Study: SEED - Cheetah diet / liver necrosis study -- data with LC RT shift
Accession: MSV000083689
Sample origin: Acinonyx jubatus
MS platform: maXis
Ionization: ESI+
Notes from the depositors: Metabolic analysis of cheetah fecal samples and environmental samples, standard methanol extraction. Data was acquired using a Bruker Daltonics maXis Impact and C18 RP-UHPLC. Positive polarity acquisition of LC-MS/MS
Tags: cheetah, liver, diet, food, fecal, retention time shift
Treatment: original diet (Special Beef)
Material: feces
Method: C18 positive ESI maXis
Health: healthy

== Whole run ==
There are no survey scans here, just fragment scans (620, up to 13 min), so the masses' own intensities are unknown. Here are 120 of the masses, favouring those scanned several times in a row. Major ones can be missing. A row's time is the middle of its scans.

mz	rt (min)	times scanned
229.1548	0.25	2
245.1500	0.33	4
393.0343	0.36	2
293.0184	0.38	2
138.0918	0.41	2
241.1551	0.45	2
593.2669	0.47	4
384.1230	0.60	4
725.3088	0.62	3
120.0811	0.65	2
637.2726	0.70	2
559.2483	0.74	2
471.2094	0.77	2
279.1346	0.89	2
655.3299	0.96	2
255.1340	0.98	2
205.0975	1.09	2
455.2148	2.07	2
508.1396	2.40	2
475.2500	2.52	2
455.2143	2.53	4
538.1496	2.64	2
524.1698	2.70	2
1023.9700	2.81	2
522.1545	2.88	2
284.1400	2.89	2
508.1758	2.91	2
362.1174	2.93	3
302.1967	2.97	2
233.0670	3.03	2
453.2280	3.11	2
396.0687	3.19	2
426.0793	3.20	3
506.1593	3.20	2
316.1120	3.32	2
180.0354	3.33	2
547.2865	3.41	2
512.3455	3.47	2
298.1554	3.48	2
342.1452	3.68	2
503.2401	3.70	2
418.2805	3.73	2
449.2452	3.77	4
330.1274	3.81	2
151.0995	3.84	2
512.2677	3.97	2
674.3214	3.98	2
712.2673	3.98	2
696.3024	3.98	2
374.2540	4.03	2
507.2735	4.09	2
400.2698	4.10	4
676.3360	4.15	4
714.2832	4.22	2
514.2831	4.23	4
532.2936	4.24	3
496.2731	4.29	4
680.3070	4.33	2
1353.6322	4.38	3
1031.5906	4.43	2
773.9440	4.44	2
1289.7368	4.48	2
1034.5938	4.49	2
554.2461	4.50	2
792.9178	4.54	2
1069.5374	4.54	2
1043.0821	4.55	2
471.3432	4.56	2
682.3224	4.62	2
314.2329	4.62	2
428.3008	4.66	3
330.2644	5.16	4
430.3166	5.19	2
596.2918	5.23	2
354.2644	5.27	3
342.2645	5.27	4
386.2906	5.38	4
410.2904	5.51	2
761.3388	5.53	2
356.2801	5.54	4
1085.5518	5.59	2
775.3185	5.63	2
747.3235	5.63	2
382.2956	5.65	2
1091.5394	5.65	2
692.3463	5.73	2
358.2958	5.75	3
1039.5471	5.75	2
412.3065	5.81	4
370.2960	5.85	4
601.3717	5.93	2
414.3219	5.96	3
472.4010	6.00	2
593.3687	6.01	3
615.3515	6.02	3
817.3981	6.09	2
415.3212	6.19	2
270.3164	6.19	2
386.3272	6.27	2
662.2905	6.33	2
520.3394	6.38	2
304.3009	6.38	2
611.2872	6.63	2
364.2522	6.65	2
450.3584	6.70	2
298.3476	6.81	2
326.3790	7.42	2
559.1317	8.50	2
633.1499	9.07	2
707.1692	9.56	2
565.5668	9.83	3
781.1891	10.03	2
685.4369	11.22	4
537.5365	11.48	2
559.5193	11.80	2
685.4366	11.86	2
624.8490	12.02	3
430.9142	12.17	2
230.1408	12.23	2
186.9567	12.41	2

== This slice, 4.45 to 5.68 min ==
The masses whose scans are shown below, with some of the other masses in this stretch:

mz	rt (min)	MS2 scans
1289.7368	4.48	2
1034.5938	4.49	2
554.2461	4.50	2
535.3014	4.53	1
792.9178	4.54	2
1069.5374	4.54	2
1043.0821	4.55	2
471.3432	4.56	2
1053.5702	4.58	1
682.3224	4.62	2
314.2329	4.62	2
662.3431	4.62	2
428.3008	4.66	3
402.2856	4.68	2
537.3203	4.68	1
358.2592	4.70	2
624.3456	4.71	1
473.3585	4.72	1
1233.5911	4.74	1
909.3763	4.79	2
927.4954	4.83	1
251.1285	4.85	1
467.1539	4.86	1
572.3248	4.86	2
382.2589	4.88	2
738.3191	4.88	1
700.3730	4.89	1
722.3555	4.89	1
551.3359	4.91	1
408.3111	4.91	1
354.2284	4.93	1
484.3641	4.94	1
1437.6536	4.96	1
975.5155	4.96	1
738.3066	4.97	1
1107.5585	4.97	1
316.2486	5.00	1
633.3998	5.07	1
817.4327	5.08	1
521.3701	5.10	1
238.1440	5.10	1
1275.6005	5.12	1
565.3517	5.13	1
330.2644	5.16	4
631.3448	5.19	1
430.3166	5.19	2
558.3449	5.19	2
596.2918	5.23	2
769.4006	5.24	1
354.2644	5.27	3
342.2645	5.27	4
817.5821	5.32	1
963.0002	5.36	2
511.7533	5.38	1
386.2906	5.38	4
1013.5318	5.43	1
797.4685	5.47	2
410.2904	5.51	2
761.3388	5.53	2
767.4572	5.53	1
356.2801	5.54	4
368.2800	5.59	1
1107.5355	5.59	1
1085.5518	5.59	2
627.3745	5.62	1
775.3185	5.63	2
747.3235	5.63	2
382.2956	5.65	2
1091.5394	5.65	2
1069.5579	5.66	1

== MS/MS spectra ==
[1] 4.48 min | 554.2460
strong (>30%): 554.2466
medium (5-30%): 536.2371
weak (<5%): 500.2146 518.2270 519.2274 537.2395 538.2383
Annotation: Neutral losses: H2O to 536.2371, 2 H2O to 518.2270, 3 H2O to 500.2146. Formula: undetermined. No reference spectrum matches.

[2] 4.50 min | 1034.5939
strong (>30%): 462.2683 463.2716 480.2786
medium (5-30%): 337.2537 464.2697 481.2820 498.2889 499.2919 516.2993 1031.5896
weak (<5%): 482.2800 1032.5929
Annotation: Ion C46H92N5O16S2+, likely [2M+NH4]+ of C23H44N2O8S; structure open. This ion alone may not settle the call.

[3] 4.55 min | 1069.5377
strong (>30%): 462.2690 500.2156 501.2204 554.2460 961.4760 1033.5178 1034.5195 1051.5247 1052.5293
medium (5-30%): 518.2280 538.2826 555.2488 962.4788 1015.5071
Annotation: Neutral losses: H2O to 1051.5247, 2 H2O to 1033.5178, 3 H2O to 1015.5071. Formula: undetermined. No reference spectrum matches.

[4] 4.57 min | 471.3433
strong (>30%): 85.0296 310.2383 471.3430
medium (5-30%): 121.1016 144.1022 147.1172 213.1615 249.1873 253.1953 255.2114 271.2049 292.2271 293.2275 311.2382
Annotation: Fragments with one fitting formula: 147.1172 C11H15+, 144.1022 C7H14NO2+, 121.1016 C9H13+. Formula: undetermined. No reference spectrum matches.

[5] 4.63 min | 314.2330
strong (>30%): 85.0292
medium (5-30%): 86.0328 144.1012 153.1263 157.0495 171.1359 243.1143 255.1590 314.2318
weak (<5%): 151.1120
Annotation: Fragments are those of a acylcarnitine. Mass fits CAR 10:1, C17H31NO4, as [M+H]+.

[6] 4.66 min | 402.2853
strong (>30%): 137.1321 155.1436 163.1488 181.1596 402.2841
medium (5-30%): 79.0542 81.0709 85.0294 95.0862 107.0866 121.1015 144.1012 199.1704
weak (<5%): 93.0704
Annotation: Composition C21H40NO6+; not identified further.

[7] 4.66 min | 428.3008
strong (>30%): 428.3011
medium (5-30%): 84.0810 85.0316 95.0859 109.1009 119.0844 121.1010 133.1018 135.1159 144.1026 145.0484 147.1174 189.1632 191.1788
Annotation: Fragments: 191.1788 C14H23+, 189.1632 C14H21+, 144.1026 C7H14NO2+. Composition C23H42NO6+; not identified further.

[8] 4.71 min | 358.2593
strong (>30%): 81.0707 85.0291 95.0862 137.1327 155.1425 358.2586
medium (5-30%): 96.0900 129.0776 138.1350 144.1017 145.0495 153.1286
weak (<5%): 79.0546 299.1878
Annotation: [M+H]+ of CAR 12:1;O, C19H35NO5 (rule-based lipid annotation). The places of the oxygens and of any double bond are not determined.

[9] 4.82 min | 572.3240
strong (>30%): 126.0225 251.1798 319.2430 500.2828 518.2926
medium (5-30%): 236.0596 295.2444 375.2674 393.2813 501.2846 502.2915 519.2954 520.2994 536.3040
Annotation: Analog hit: a known compound | CC(CCC(O)C(C)C(=O)NCCS(=O)(=O)O)C1CCC2C3C(O)CC4CC(O)CCC4(C)C3CC(O)C12C | [M+H]+ | delta -2.0157 | -H2. That gives C29H49NO8S ([M+H]+). Probably two fewer hydrogens (one more ring or double bond); the site is not known. The link is tentative.

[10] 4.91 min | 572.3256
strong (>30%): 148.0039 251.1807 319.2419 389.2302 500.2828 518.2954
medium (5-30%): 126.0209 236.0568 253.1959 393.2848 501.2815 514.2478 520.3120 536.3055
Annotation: Fragment formulas: 536.3055 C29H46NO6S+, 518.2954 C29H44NO5S+, 514.2478 C25H40NO8S+, 500.2828 C29H42NO4S+, 251.1807 C19H23+, 236.0568 C11H10NO5+. Composition C29H50NO8S+; not identified further. Likely class: Steroids and steroid derivatives.

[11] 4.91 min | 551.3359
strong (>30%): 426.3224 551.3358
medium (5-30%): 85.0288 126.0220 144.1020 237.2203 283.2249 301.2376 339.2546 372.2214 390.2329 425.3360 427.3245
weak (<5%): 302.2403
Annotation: Ion C26H51N2O8S+, likely [M+H]+ of C26H50N2O8S; structure open. Likely class: Fatty Acyls.
Ranked candidates for C26H50N2O8S [M+H]+: C[N+](C)(C)CC(CC(=O)[O-])OC(=O)CCCCCCCCCCCCCCCC(=O)NCCS(=O)(=O)O (in silico) 20%; none of these 80%

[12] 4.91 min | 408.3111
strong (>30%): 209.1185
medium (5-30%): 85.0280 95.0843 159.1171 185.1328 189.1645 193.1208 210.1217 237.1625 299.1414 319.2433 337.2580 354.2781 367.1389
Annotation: Composition C24H42NO4+; not identified further.
Ranked candidates for C24H38O4 [M+NH4]+: Apocholic acid, CC(CCC(=O)O)C1CCC2=C3CCC4CC(O)CCC4(C)C3CC(O)C21C 18%; 3a,7k-chenodeoxy-cholic-acid, CC(CCC(=O)O)C1CCC2C3C(=O)CC4CC(O)CCC4(C)C3CCC12C 4%; none of these 78%

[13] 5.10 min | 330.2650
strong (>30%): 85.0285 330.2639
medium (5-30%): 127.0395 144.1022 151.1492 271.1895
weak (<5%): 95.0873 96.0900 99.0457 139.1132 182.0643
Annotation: Assigned product ions: 271.1895 C15H27O4+, 144.1022 C7H14NO2+, 85.0285 C4H5O2+. Level 3: CAR 11:0 | C18H35NO4 | [M+H]+.

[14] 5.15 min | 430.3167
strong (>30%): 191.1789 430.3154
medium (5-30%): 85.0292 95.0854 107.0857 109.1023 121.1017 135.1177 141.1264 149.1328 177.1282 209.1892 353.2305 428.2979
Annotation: Composition C23H44NO6+; not identified further. Likely class: Fatty Acyls.

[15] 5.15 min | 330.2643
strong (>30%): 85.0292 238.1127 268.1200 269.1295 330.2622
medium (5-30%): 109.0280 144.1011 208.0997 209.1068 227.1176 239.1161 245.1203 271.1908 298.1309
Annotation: Fragments: 271.1908 C15H27O4+, 109.0280 C6H5O2+, 85.0292 C4H5O2+. CAR 11:0, C18H35NO4, [M+H]+; acylcarnitine by its class-specific fragments.

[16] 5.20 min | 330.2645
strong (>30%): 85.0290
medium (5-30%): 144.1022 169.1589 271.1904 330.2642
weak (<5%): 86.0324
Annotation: Fragments: 271.1904 C15H27O4+, 144.1022 C7H14NO2+, 85.0290 C4H5O2+. Level 3: CAR 11:0 | C18H35NO4 | [M+H]+.

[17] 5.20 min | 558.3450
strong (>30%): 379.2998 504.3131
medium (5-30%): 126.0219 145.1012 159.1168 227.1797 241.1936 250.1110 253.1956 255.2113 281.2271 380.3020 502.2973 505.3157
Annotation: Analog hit: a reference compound | CC(CCC(O)C(C)C(=O)NCCS(=O)(=O)O)C1CCC2C3C(O)CC4CC(O)CCC4(C)C3CC(O)C12C | [M+H]+ | delta -15.9949 | -O. That gives C29H51NO7S ([M+H]+). Probably one oxygen fewer (a deoxy form); the site is not known. The formula is firmer than the structure.

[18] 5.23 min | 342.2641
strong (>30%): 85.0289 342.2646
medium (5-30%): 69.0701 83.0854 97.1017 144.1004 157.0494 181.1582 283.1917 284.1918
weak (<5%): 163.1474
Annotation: Assigned product ions: 283.1917 C16H27O4+, 181.1582 C12H21O+, 157.0494 C7H9O4+, 97.1017 C7H13+, 85.0289 C4H5O2+, 83.0854 C6H11+. Composition C19H36NO4+; not identified further. Likely class: Fatty Acyls.

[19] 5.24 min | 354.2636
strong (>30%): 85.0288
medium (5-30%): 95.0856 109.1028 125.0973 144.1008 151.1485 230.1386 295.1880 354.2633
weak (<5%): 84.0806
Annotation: Composition C20H36NO4+; not identified further. Likely class: Fatty Acyls.

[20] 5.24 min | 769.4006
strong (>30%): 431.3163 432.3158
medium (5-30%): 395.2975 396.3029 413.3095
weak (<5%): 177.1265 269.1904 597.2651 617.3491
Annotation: Best ion formula, uncertain: C39H61O15+. Likely class: Steroids and steroid derivatives.

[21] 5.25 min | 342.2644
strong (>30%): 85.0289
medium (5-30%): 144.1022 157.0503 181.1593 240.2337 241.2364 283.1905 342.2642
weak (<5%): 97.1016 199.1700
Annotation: Assigned ions: 283.1905 C16H27O4+, 240.2337 C15H30NO+, 144.1022 C7H14NO2+, 85.0289 C4H5O2+. CAR 12:1, C19H35NO4, [M+H]+; acylcarnitine by its class-specific fragments. Double-bond position and branching are not determined.

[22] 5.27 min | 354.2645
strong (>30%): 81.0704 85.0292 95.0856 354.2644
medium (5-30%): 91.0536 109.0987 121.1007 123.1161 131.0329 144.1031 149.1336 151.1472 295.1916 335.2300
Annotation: [M+H]+ of CAR 13:2, C20H35NO4 (rule-based lipid annotation).

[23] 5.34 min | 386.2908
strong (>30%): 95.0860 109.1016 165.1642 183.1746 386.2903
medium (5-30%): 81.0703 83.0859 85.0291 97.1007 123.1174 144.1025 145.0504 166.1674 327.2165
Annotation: Level 3: CAR 14:1;O | C21H39NO5 | [M+H]+.

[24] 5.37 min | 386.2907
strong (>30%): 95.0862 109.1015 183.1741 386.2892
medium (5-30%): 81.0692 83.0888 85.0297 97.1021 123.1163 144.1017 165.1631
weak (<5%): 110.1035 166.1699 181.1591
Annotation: Peaks explained: 183.1741 C12H23O+, 95.0862 C7H11+. CAR 14:1;O, C21H39NO5, [M+H]+; acylcarnitine by its class-specific fragments.

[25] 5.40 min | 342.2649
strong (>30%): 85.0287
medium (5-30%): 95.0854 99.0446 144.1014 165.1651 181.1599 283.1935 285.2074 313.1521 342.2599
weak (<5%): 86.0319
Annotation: Composition C19H36NO4+; not identified further.

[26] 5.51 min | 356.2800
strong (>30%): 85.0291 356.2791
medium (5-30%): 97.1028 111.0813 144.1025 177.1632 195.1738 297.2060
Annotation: Lipid: CAR 13:1 (C20H37NO4, [M+H]+).

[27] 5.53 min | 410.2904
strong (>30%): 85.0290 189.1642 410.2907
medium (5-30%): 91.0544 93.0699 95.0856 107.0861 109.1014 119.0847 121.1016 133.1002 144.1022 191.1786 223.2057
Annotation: Fragments are those of a acylcarnitine. Mass fits CAR 16:3;O, C23H39NO5, as [M+H]+.

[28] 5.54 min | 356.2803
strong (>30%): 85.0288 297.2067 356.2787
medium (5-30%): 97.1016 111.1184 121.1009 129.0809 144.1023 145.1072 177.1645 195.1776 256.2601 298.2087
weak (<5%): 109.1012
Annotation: Level 3: CAR 13:1 | C20H37NO4 | [M+H]+.

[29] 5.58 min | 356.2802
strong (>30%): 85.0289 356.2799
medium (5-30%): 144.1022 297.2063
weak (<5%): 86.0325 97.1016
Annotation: CAR 13:1, C20H37NO4, [M+H]+; acylcarnitine by its class-specific fragments.

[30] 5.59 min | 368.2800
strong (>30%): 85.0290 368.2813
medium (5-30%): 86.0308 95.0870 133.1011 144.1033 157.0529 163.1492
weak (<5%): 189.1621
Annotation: Composition C21H38NO4+; not identified further. Likely class: Fatty Acyls.

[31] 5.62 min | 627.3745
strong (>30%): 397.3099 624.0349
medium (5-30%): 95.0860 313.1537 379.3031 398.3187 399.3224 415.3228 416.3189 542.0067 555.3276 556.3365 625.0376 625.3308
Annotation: Fragments with one fitting formula: 95.0860 C7H11+. Formula: undetermined. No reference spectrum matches.

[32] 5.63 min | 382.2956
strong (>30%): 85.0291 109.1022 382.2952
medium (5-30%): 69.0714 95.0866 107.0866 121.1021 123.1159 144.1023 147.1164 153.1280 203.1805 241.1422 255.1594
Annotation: Assigned ions: 255.1594 C14H23O4+, 144.1023 C7H14NO2+, 109.1022 C8H13+, 85.0291 C4H5O2+. Composition C22H40NO4+; not identified further.

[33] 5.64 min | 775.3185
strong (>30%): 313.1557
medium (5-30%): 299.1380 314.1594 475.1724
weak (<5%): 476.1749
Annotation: Ion C40H47N4O12+, likely [M+H]+ of C40H46N4O12; structure open. Likely class: Tetrapyrroles and derivatives.

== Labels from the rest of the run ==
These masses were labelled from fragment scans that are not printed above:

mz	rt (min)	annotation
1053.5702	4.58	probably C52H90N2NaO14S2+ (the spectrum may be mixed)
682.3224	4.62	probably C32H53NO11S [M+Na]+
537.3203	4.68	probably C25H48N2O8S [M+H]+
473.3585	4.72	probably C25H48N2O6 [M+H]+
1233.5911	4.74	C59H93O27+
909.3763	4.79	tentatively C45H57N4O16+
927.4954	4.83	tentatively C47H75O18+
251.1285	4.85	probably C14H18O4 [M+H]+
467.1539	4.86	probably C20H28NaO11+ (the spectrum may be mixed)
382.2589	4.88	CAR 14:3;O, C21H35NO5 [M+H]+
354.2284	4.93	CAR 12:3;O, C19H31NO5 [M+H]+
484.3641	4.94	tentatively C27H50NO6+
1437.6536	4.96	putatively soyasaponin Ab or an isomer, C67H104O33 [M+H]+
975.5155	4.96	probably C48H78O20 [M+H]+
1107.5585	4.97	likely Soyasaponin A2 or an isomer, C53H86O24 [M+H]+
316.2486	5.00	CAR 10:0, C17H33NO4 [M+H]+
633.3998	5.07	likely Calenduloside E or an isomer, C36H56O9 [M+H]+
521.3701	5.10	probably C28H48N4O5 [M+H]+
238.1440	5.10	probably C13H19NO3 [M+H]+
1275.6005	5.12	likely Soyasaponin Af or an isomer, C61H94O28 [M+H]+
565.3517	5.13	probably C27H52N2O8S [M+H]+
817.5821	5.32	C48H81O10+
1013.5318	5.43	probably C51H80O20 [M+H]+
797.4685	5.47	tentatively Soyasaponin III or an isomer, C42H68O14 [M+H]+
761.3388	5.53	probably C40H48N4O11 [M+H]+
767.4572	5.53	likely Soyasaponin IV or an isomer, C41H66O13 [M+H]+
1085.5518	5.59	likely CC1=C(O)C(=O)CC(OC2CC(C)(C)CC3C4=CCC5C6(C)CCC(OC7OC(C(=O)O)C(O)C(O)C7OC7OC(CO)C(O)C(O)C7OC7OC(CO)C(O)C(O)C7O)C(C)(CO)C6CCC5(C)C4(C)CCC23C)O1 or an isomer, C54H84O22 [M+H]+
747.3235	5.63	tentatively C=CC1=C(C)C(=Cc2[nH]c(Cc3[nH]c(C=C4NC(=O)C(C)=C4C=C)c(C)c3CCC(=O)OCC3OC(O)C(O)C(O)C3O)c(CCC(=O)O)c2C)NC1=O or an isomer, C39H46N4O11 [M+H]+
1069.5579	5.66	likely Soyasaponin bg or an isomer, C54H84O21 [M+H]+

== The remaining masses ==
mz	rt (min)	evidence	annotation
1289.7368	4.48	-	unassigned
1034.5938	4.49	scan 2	probably C23H44N2O8S [2M+NH4]+
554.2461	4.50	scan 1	unassigned
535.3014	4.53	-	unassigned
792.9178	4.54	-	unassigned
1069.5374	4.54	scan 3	unassigned
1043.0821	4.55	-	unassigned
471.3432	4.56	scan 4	unassigned
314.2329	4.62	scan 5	CAR 10:1, C17H31NO4 [M+H]+
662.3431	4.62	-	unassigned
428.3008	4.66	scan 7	C23H42NO6+
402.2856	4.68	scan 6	C21H40NO6+
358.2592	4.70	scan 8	CAR 12:1;O, C19H35NO5 [M+H]+
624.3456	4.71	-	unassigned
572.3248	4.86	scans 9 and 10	probably C29H49NO8S [M+H]+
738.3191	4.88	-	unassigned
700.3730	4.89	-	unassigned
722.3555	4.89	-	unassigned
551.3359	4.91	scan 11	probably C26H50N2O8S [M+H]+
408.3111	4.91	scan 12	C24H42NO4+
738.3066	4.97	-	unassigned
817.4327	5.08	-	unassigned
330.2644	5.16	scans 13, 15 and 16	CAR 11:0, C18H35NO4 [M+H]+
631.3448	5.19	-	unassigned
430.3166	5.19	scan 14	C23H44NO6+
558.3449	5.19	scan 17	probably C29H51NO7S [M+H]+
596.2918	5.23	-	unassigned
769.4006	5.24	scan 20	tentatively C39H61O15+
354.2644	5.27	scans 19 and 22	CAR 13:2, C20H35NO4 [M+H]+
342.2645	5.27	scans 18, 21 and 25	CAR 12:1, C19H35NO4 [M+H]+
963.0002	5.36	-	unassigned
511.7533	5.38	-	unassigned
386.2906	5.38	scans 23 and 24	CAR 14:1;O, C21H39NO5 [M+H]+
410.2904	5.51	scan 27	CAR 16:3;O, C23H39NO5 [M+H]+
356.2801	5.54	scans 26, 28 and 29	CAR 13:1, C20H37NO4 [M+H]+
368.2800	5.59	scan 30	C21H38NO4+
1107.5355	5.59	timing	probably [M+Na]+ of the molecule that gives 1085.5518 (C54H84O22)
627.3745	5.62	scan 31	unassigned
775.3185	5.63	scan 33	probably C40H46N4O12 [M+H]+
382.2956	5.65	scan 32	C22H40NO4+
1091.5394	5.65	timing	probably [M+Na]+ of the molecule that gives 1069.5579 (likely Soyasaponin bg or an isomer)

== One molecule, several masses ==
- At 5.59 min, 2 masses probably come from one molecule, likely CC1=C(O)C(=O)CC(OC2CC(C)(C)CC3C4=CCC5C6(C)CCC(OC7OC(C(=O)O)C(O)C(O)C7OC7OC(CO)C(O)C(O)C7OC7OC(CO)C(O)C(O)C7O)C(C)(CO)C6CCC5(C)C4(C)CCC23C)O1 or an isomer (C54H84O22): 1085.5518 [M+H]+ and 1107.5355 [M+Na]+.
- At 5.66 min, 2 masses probably come from one molecule, likely Soyasaponin bg or an isomer (C54H84O21): 1069.5579 [M+H]+ and 1091.5394 [M+Na]+.